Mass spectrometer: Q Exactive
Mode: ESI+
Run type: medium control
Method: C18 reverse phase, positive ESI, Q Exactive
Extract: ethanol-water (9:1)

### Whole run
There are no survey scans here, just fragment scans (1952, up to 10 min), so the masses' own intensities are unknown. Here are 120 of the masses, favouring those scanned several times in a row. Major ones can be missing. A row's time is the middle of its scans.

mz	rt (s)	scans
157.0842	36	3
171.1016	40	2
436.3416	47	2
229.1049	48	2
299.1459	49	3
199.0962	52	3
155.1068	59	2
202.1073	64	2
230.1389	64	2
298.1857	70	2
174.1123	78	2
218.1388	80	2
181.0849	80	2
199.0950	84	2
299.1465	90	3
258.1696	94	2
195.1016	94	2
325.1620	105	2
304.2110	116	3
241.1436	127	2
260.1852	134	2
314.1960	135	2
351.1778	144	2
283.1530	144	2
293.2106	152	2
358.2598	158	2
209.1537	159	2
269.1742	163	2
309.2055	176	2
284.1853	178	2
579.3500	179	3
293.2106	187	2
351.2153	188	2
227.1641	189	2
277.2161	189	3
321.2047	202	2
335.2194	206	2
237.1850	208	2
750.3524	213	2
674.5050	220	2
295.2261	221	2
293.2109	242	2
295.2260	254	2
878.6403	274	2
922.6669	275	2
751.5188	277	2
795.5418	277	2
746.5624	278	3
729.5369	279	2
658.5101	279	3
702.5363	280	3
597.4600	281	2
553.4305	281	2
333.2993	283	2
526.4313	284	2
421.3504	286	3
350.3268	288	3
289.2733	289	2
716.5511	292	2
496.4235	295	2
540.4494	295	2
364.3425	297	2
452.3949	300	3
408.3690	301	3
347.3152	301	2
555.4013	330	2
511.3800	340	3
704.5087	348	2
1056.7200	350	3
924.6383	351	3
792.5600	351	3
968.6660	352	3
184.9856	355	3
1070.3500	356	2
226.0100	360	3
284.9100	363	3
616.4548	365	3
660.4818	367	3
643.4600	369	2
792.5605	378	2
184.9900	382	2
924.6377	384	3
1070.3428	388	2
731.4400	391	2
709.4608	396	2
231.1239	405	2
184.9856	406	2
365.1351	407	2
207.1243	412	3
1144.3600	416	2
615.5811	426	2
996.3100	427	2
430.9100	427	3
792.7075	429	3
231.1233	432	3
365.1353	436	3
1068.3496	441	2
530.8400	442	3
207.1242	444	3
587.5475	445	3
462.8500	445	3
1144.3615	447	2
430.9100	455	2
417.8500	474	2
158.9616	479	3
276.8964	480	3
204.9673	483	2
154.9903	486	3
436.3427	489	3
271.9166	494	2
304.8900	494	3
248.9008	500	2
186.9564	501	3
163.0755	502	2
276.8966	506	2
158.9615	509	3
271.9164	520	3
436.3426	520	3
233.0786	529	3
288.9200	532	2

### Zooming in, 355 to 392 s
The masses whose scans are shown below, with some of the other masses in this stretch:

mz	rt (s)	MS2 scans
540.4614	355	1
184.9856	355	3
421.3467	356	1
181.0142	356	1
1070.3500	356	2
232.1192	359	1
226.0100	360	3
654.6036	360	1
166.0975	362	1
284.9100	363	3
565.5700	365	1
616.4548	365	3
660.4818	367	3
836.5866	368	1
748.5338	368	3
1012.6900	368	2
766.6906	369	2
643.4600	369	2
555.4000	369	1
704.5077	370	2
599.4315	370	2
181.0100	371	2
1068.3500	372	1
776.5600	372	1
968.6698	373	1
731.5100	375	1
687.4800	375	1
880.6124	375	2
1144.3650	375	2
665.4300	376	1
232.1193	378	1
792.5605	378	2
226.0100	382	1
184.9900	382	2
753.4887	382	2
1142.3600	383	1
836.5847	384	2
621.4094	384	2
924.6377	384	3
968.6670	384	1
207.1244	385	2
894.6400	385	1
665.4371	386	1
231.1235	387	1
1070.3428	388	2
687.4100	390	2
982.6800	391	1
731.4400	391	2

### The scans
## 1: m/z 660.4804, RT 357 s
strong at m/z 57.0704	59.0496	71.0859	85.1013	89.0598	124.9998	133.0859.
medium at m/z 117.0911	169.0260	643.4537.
C32H71NO10P+; most likely C32H67O10P as [M+NH4]+. No structure assigned.
Structure candidates for C32H67O10P [M+NH4]+, most likely first: bis[2-[2-(2-decoxyethoxy)ethoxy]ethyl] hydrogen phosphate, CCCCCCCCCCOCCOCCOCCOP(=O)(O)OCCOCCOCCOCCCCCCCCCC (0.43) | none of these (0.57)
Fragment ions: 643.4537: C32H68O10P+ (loss of NH3) | 169.0260: C4H10O5P+ | 133.0859: C6H13O3+ | 124.9998: C2H6O4P+ | 117.0911: C6H13O2+ | 89.0598: C4H9O2+ | 85.1013: C6H13+ | 71.0859: C5H11+ | 59.0496: C3H7O+ | 57.0704: C4H9+

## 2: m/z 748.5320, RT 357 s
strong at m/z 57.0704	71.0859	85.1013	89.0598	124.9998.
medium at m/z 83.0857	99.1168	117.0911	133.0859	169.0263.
Likely CCCCCCCCCCOCCOCCOCCOCCOP(=O)(O)OCCOCCOCCOCCOCCCCCCCCCC or a close isomer (C36H75O12P, [M+NH4]+). Likely class: Organic phosphoric acids and derivatives.
Fragment ions: 169.0263: C4H10O5P+ | 133.0859: C6H13O3+ | 124.9998: C2H6O4P+ | 117.0911: C6H13O2+ | 99.1168: C7H15+ | 89.0598: C4H9O2+ | 85.1013: C6H13+ | 83.0857: C6H11+ | 71.0859: C5H11+ | 57.0704: C4H9+

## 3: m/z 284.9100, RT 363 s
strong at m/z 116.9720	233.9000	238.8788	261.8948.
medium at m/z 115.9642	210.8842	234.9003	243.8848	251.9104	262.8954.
Reads as inorganic or metal-containing ion.

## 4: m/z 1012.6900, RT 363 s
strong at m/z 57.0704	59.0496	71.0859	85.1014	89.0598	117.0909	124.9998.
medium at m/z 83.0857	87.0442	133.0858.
Small ions: 89.0598 C4H9O2+, 87.0442 C4H7O2+, 85.1014 C6H13+, 83.0857 C6H11+, 71.0859 C5H11+, 59.0496 C3H7O+, 57.0704 C4H9+. Possible markers: 89.0598 (polyethylene glycol unit).

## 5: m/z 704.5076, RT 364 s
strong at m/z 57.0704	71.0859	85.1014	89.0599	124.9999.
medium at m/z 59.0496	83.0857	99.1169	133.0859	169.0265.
Tentative formulas, best first: C39H71NNaO8+, score 0.12. Small ions: 99.1169 C7H15+, 89.0599 C4H9O2+, 85.1014 C6H13+, 83.0857 C6H11+, 71.0859 C5H11+, 59.0496 C3H7O+, 57.0704 C4H9+. Possible markers: 89.0599 (polyethylene glycol unit).

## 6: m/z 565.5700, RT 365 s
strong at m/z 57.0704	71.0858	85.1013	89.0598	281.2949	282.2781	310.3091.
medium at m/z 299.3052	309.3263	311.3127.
Likely N-[2-(hexadecanoylamino)ethyl]octadecanamide, CCCCCCCCCCCCCCCCCC(=O)NCCNC(=O)CCCCCCCCCCCCCCC or a close isomer (C36H72N2O2, [M+H]+).
Fragment ions: 310.3091: C20H40NO+ | 309.3263: C20H41N2+ | 299.3052: C18H39N2O+ | 282.2781: C18H36NO+ | 281.2949: C18H37N2+ | 85.1013: C6H13+ | 71.0858: C5H11+ | 57.0704: C4H9+

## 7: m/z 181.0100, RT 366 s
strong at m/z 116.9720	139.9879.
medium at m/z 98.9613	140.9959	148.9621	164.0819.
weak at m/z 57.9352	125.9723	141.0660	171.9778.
Reads as inorganic or metal-containing ion. A better scan would help confirm this.

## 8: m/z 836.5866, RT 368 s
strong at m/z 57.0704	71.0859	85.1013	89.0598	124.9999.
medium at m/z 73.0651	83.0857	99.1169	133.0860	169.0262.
Small ions: 99.1169 C7H15+, 89.0598 C4H9O2+, 85.1013 C6H13+, 83.0857 C6H11+, 73.0651 C4H9O+, 71.0859 C5H11+, 57.0704 C4H9+. Possible markers: 89.0598 (polyethylene glycol unit).

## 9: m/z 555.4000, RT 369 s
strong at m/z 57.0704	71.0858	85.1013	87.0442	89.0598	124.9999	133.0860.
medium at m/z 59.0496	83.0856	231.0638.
[M+H]+ of C28H59O8P; a weak lead is bis[2-(2-decoxyethoxy)ethyl] hydrogen phosphate, CCCCCCCCCCOCCOCCOP(=O)(O)OCCOCCOCCCCCCCCCC or something close to it. Likely class: Organic phosphoric acids and derivatives.
Structure candidates for C28H59O8P [M+H]+, most likely first: bis[2-(2-decoxyethoxy)ethyl] hydrogen phosphate, CCCCCCCCCCOCCOCCOP(=O)(O)OCCOCCOCCCCCCCCCC (0.26) | CCCCCCCCCCCCCCCCCCCCOCCOCCOCCOCCOP(=O)(O)O (0.06) | none of these (0.68)
Fragment ions: 231.0638: C6H16O7P+ | 124.9999: C2H6O4P+ | 87.0442: C4H7O2+ | 85.1013: C6H13+ | 83.0856: C6H11+ | 71.0858: C5H11+ | 59.0496: C3H7O+ | 57.0704: C4H9+

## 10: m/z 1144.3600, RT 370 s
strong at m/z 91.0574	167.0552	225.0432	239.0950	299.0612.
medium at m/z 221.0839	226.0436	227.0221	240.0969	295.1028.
Reads as siloxane background ion.

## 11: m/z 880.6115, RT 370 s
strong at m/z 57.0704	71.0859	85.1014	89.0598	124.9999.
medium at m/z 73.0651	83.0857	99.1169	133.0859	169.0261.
Small ions: 99.1169 C7H15+, 89.0598 C4H9O2+, 85.1014 C6H13+, 83.0857 C6H11+, 73.0651 C4H9O+, 71.0859 C5H11+, 57.0704 C4H9+. Possible markers: 89.0598 (polyethylene glycol unit).

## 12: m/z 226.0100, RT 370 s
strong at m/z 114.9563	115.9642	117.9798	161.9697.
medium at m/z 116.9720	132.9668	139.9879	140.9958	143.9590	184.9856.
Reads as inorganic or metal-containing ion.

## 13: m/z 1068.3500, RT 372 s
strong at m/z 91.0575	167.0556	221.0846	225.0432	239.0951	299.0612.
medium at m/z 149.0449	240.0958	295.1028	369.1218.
Reads as siloxane background ion.

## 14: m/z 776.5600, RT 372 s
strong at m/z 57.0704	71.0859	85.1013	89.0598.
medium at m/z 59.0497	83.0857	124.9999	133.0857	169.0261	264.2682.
Small ions: 89.0598 C4H9O2+, 85.1013 C6H13+, 83.0857 C6H11+, 71.0859 C5H11+, 59.0497 C3H7O+, 57.0704 C4H9+. Possible markers: 89.0598 (polyethylene glycol unit).

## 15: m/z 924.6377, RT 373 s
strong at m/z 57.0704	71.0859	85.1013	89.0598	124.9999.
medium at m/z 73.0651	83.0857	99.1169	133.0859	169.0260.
[M+NH4]+ of C44H91O16P; a weak lead is CCCCCCCCCCOCCOCCOCCOCCOCCOCCOP(=O)(O)OCCOCCOCCOCCOCCOCCOCCCCCCCCCC or something close to it.
Fragment ions: 169.0260: C4H10O5P+ | 133.0859: C6H13O3+ | 124.9999: C2H6O4P+ | 99.1169: C7H15+ | 89.0598: C4H9O2+ | 85.1013: C6H13+ | 83.0857: C6H11+ | 73.0651: C4H9O+ | 71.0859: C5H11+ | 57.0704: C4H9+

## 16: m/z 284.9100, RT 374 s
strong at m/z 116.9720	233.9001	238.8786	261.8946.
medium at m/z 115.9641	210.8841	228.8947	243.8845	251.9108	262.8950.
Reads as inorganic or metal-containing ion.

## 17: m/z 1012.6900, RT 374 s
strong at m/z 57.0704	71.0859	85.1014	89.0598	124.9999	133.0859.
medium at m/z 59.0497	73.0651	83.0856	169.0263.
Small ions: 89.0598 C4H9O2+, 85.1014 C6H13+, 83.0856 C6H11+, 73.0651 C4H9O+, 71.0859 C5H11+, 59.0497 C3H7O+, 57.0704 C4H9+. Possible markers: 89.0598 (polyethylene glycol unit).

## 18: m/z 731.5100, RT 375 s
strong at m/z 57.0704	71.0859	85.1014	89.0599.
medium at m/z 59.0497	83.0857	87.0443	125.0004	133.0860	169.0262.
[M+H]+ of C36H75O12P; a weak lead is CCCCCCCCCCOCCOCCOCCOCCOP(=O)(O)OCCOCCOCCOCCOCCCCCCCCCC or something close to it.
Fragment ions: 169.0262: C4H10O5P+ | 133.0860: C6H13O3+ | 125.0004: C2H6O4P+ | 89.0599: C4H9O2+ | 87.0443: C4H7O2+ | 85.1014: C6H13+ | 83.0857: C6H11+ | 71.0859: C5H11+ | 59.0497: C3H7O+ | 57.0704: C4H9+

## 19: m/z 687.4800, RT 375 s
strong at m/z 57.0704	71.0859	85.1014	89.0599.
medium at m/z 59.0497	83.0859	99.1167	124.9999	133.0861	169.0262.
Tentative formulas, best first: C39H68NaO8+, score 0.12. Small ions: 99.1167 C7H15+, 89.0599 C4H9O2+, 85.1014 C6H13+, 83.0859 C6H11+, 71.0859 C5H11+, 59.0497 C3H7O+, 57.0704 C4H9+. Possible markers: 89.0599 (polyethylene glycol unit).

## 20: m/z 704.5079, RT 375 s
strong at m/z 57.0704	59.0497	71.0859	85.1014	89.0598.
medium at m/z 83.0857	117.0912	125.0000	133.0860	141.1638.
Tentative formulas, best first: C33H76N3O8P2+, score 0.19; C39H71NNaO8+, score 0.11. Small ions: 141.1638 C10H21+, 89.0598 C4H9O2+, 85.1014 C6H13+, 83.0857 C6H11+, 71.0859 C5H11+, 59.0497 C3H7O+, 57.0704 C4H9+. Possible markers: 89.0598 (polyethylene glycol unit).

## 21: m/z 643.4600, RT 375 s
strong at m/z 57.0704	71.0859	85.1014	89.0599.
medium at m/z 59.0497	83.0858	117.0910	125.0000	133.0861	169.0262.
This mass peaks at the same time as that of scan 1, and the two masses fit one molecule, C32H67O10P, as [M+NH4]+ there and [M+H]+ here. The ion is then C32H68O10P+.
Structure candidates for C32H67O10P [M+H]+, most likely first: bis[2-[2-(2-decoxyethoxy)ethoxy]ethyl] hydrogen phosphate, CCCCCCCCCCOCCOCCOCCOP(=O)(O)OCCOCCOCCOCCCCCCCCCC (0.44) | none of these (0.56)
Fragment ions: 169.0262: C4H10O5P+ | 133.0861: C6H13O3+ | 125.0000: C2H6O4P+ | 117.0910: C6H13O2+ | 89.0599: C4H9O2+ | 85.1014: C6H13+ | 83.0858: C6H11+ | 71.0859: C5H11+ | 59.0497: C3H7O+ | 57.0704: C4H9+

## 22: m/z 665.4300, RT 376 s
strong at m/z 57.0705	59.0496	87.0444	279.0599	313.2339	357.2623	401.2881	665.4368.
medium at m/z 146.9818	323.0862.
Small ions: 87.0444 C4H7O2+, 59.0496 C3H7O+, 57.0705 C4H9+.

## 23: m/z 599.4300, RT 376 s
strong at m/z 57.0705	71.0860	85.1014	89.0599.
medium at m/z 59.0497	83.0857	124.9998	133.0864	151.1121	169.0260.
C30H64O9P+; most likely C30H63O9P as [M+H]+. No structure assigned.
Fragment ions: 169.0260: C4H10O5P+ | 151.1121: C10H15O+ | 133.0864: C6H13O3+ | 124.9998: C2H6O4P+ | 89.0599: C4H9O2+ | 85.1014: C6H13+ | 83.0857: C6H11+ | 71.0860: C5H11+ | 59.0497: C3H7O+ | 57.0705: C4H9+

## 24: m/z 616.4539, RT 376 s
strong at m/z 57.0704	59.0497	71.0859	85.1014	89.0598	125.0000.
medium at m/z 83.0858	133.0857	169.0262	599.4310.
C30H67NO9P+; most likely C30H63O9P as [M+NH4]+. No structure assigned.
Fragment ions: 599.4310: C30H64O9P+ (loss of NH3) | 169.0262: C4H10O5P+ | 133.0857: C6H13O3+ | 125.0000: C2H6O4P+ | 89.0598: C4H9O2+ | 85.1014: C6H13+ | 83.0858: C6H11+ | 71.0859: C5H11+ | 59.0497: C3H7O+ | 57.0704: C4H9+

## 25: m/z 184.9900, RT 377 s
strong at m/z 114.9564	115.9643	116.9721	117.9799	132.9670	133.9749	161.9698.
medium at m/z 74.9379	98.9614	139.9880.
Reads as inorganic or metal-containing ion.

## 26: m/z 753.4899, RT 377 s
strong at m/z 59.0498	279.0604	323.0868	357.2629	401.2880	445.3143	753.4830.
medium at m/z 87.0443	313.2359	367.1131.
Ion formula probably C36H75NaO12P+.
Structure candidates for C36H75O12P [M+Na]+, most likely first: CCCCCCCCCCOCCOCCOCCOCCOP(=O)(O)OCCOCCOCCOCCOCCCCCCCCCC (0.16) | none of these (0.84)
Fragment ions: 753.4830: precursor | 279.0604: C8H17NaO7P+ | 87.0443: C4H7O2+ | 59.0498: C3H7O+

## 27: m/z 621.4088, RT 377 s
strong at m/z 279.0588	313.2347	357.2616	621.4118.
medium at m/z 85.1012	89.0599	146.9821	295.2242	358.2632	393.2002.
Ion formula probably C30H63NaO9P+.
Fragment ions: 621.4118: precursor | 393.2002: C16H35NaO7P+ | 313.2347: C16H34NaO4+ | 295.2242: C16H32NaO3+ | 146.9821: C2H5NaO4P+ | 89.0599: C4H9O2+ | 85.1012: C6H13+

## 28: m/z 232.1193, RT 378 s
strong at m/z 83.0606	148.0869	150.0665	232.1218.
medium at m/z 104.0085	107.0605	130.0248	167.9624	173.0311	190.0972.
C11H14N5O+; most likely C11H13N5O as [M+H]+. No structure assigned.
Fragment ions: 232.1218: precursor | 190.0972: C10H12N3O+ (loss of CH2N2) | 150.0665: C7H8N3O+ (loss of C4H6N2) | 148.0869: C8H10N3+ (loss of C3H4N2O) | 107.0605: C6H7N2+ | 83.0606: C4H7N2+

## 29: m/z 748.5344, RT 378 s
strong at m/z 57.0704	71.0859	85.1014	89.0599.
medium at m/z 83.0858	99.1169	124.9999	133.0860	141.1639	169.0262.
Likely CCCCCCCCCCOCCOCCOCCOCCOP(=O)(O)OCCOCCOCCOCCOCCCCCCCCCC or a close isomer (C36H75O12P, [M+NH4]+). Likely class: Organic phosphoric acids and derivatives.
Fragment ions: 169.0262: C4H10O5P+ | 141.1639: C10H21+ | 133.0860: C6H13O3+ | 124.9999: C2H6O4P+ | 99.1169: C7H15+ | 89.0599: C4H9O2+ | 85.1014: C6H13+ | 83.0858: C6H11+ | 71.0859: C5H11+ | 57.0704: C4H9+

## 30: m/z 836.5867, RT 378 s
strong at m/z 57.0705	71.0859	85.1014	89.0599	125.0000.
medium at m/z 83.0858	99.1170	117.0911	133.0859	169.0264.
Ion formula probably C45H83NNaO11+. Another ion of the same compound would help confirm this.
Fragment ions: 117.0911: C6H13O2+ | 99.1170: C7H15+ | 85.1014: C6H13+ | 83.0858: C6H11+ | 71.0859: C5H11+ | 57.0705: C4H9+

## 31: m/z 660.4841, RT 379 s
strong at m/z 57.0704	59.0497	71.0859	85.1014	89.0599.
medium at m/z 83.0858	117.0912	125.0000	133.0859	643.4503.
C32H71NO10P+; most likely C32H67O10P as [M+NH4]+. No structure assigned.
Structure candidates for C32H67O10P [M+NH4]+, most likely first: bis[2-[2-(2-decoxyethoxy)ethoxy]ethyl] hydrogen phosphate, CCCCCCCCCCOCCOCCOCCOP(=O)(O)OCCOCCOCCOCCCCCCCCCC (0.43) | none of these (0.57)
Fragment ions: 133.0859: C6H13O3+ | 125.0000: C2H6O4P+ | 117.0912: C6H13O2+ | 89.0599: C4H9O2+ | 85.1014: C6H13+ | 83.0858: C6H11+ | 71.0859: C5H11+ | 59.0497: C3H7O+ | 57.0704: C4H9+

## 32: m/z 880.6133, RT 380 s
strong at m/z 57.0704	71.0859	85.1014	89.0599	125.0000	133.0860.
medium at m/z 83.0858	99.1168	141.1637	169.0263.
Small ions: 141.1637 C10H21+, 99.1168 C7H15+, 89.0599 C4H9O2+, 85.1014 C6H13+, 83.0858 C6H11+, 71.0859 C5H11+, 57.0704 C4H9+. Possible markers: 89.0599 (polyethylene glycol unit).

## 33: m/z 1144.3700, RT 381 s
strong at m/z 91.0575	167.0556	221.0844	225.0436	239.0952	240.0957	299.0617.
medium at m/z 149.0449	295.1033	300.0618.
Reads as siloxane background ion.

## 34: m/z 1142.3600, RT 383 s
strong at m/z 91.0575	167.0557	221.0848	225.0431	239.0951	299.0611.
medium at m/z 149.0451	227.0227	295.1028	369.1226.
Reads as siloxane background ion.

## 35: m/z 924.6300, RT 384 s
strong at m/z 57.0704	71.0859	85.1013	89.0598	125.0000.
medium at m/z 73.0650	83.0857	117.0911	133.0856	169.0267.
Small ions: 89.0598 C4H9O2+, 85.1013 C6H13+, 83.0857 C6H11+, 71.0859 C5H11+, 57.0704 C4H9+. Possible markers: 89.0598 (polyethylene glycol unit).

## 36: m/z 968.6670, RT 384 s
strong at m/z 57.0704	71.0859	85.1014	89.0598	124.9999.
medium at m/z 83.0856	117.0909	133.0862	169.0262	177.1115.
Small ions: 89.0598 C4H9O2+, 85.1014 C6H13+, 83.0856 C6H11+, 71.0859 C5H11+, 57.0704 C4H9+. Possible markers: 89.0598 (polyethylene glycol unit).

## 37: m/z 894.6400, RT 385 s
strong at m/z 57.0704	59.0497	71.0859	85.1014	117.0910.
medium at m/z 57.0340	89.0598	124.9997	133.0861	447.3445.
Small ions: 89.0598 C4H9O2+, 85.1014 C6H13+, 71.0859 C5H11+, 59.0497 C3H7O+, 57.0704 C4H9+, 57.0340 C3H5O+. Possible markers: 89.0598 (polyethylene glycol unit).

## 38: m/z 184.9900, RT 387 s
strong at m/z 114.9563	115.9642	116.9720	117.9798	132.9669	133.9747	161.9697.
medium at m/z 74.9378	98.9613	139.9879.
Reads as inorganic or metal-containing ion.

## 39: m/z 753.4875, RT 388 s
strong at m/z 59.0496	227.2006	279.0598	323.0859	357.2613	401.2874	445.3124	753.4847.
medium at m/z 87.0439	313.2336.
Ion formula probably C36H75NaO12P+.
Structure candidates for C36H75O12P [M+Na]+, most likely first: CCCCCCCCCCOCCOCCOCCOCCOP(=O)(O)OCCOCCOCCOCCOCCCCCCCCCC (0.16) | none of these (0.84)
Fragment ions: 753.4847: precursor | 445.3124: C22H46NaO7+ | 357.2613: C18H38NaO5+ | 313.2336: C16H34NaO4+ | 279.0598: C8H17NaO7P+ | 227.2006: C14H27O2+ | 87.0439: C4H7O2+ | 59.0496: C3H7O+

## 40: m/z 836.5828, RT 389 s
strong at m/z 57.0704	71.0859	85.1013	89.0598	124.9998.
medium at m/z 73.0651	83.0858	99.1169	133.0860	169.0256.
Small ions: 99.1169 C7H15+, 89.0598 C4H9O2+, 85.1013 C6H13+, 83.0858 C6H11+, 73.0651 C4H9O+, 71.0859 C5H11+, 57.0704 C4H9+. Possible markers: 89.0598 (polyethylene glycol unit).

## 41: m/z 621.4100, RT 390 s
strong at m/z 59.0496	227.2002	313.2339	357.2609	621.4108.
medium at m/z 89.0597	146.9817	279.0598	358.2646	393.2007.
Ion formula probably C30H63NaO9P+.
Fragment ions: 621.4108: precursor | 393.2007: C16H35NaO7P+ | 357.2609: C18H38NaO5+ | 313.2339: C16H34NaO4+ | 279.0598: C8H17NaO7P+ | 227.2002: C14H27O2+ | 146.9817: C2H5NaO4P+ | 89.0597: C4H9O2+ | 59.0496: C3H7O+

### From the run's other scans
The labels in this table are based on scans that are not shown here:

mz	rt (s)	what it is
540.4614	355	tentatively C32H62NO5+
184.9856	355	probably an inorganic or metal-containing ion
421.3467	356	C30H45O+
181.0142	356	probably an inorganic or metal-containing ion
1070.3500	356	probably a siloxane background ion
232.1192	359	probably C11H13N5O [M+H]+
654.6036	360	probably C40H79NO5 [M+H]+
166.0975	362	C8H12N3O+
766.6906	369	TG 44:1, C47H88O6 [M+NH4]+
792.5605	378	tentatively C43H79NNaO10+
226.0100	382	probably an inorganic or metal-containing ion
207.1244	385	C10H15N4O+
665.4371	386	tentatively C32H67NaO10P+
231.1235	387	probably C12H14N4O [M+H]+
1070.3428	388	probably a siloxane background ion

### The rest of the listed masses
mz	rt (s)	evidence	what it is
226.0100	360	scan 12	probably an inorganic or metal-containing ion
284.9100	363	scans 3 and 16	probably an inorganic or metal-containing ion
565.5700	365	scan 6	likely N-[2-(hexadecanoylamino)ethyl]octadecanamide or an isomer, C36H72N2O2 [M+H]+, usually a lab contaminant
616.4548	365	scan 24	probably C30H63O9P [M+NH4]+
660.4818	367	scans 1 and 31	probably C32H67O10P [M+NH4]+
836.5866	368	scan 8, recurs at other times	unknown (perhaps background, or a peak's tail)
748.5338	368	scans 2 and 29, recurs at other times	likely CCCCCCCCCCOCCOCCOCCOCCOP(=O)(O)OCCOCCOCCOCCOCCCCCCCCCC or an isomer, C36H75O12P [M+NH4]+, usually a lab contaminant (perhaps background, or a peak's tail)
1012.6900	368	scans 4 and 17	unknown
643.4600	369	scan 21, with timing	probably [M+H]+ of the molecule that gives 660.4818 (C32H67O10P)
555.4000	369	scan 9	tentatively bis[2-(2-decoxyethoxy)ethyl] hydrogen phosphate or an isomer, C28H59O8P [M+H]+
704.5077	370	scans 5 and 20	unknown
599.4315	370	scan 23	probably C30H63O9P [M+H]+
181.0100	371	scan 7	probably an inorganic or metal-containing ion
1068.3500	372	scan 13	probably a siloxane background ion
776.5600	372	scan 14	unknown
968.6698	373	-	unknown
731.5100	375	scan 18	tentatively CCCCCCCCCCOCCOCCOCCOCCOP(=O)(O)OCCOCCOCCOCCOCCCCCCCCCC or an isomer, C36H75O12P [M+H]+, usually a lab contaminant
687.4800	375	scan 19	unknown
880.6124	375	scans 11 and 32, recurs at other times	unknown (perhaps background, or a peak's tail)
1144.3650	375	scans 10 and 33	probably a siloxane background ion
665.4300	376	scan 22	unknown
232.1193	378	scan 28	probably C11H13N5O [M+H]+
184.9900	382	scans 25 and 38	probably an inorganic or metal-containing ion
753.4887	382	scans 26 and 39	tentatively C36H75NaO12P+
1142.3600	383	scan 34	probably a siloxane background ion
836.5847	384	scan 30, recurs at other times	tentatively C45H83NNaO11+ (perhaps background, or a peak's tail)
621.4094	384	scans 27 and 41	tentatively C30H63NaO9P+
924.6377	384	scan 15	tentatively CCCCCCCCCCOCCOCCOCCOCCOCCOCCOP(=O)(O)OCCOCCOCCOCCOCCOCCOCCCCCCCCCC or an isomer, C44H91O16P [M+NH4]+, usually a lab contaminant
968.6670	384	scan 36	unknown
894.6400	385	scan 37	unknown
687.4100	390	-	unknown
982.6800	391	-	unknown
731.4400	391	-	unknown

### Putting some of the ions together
- At 367 s, 2 masses probably come from one molecule, C32H67O10P: 660.4818 [M+NH4]+ and 643.4600 [M+H]+.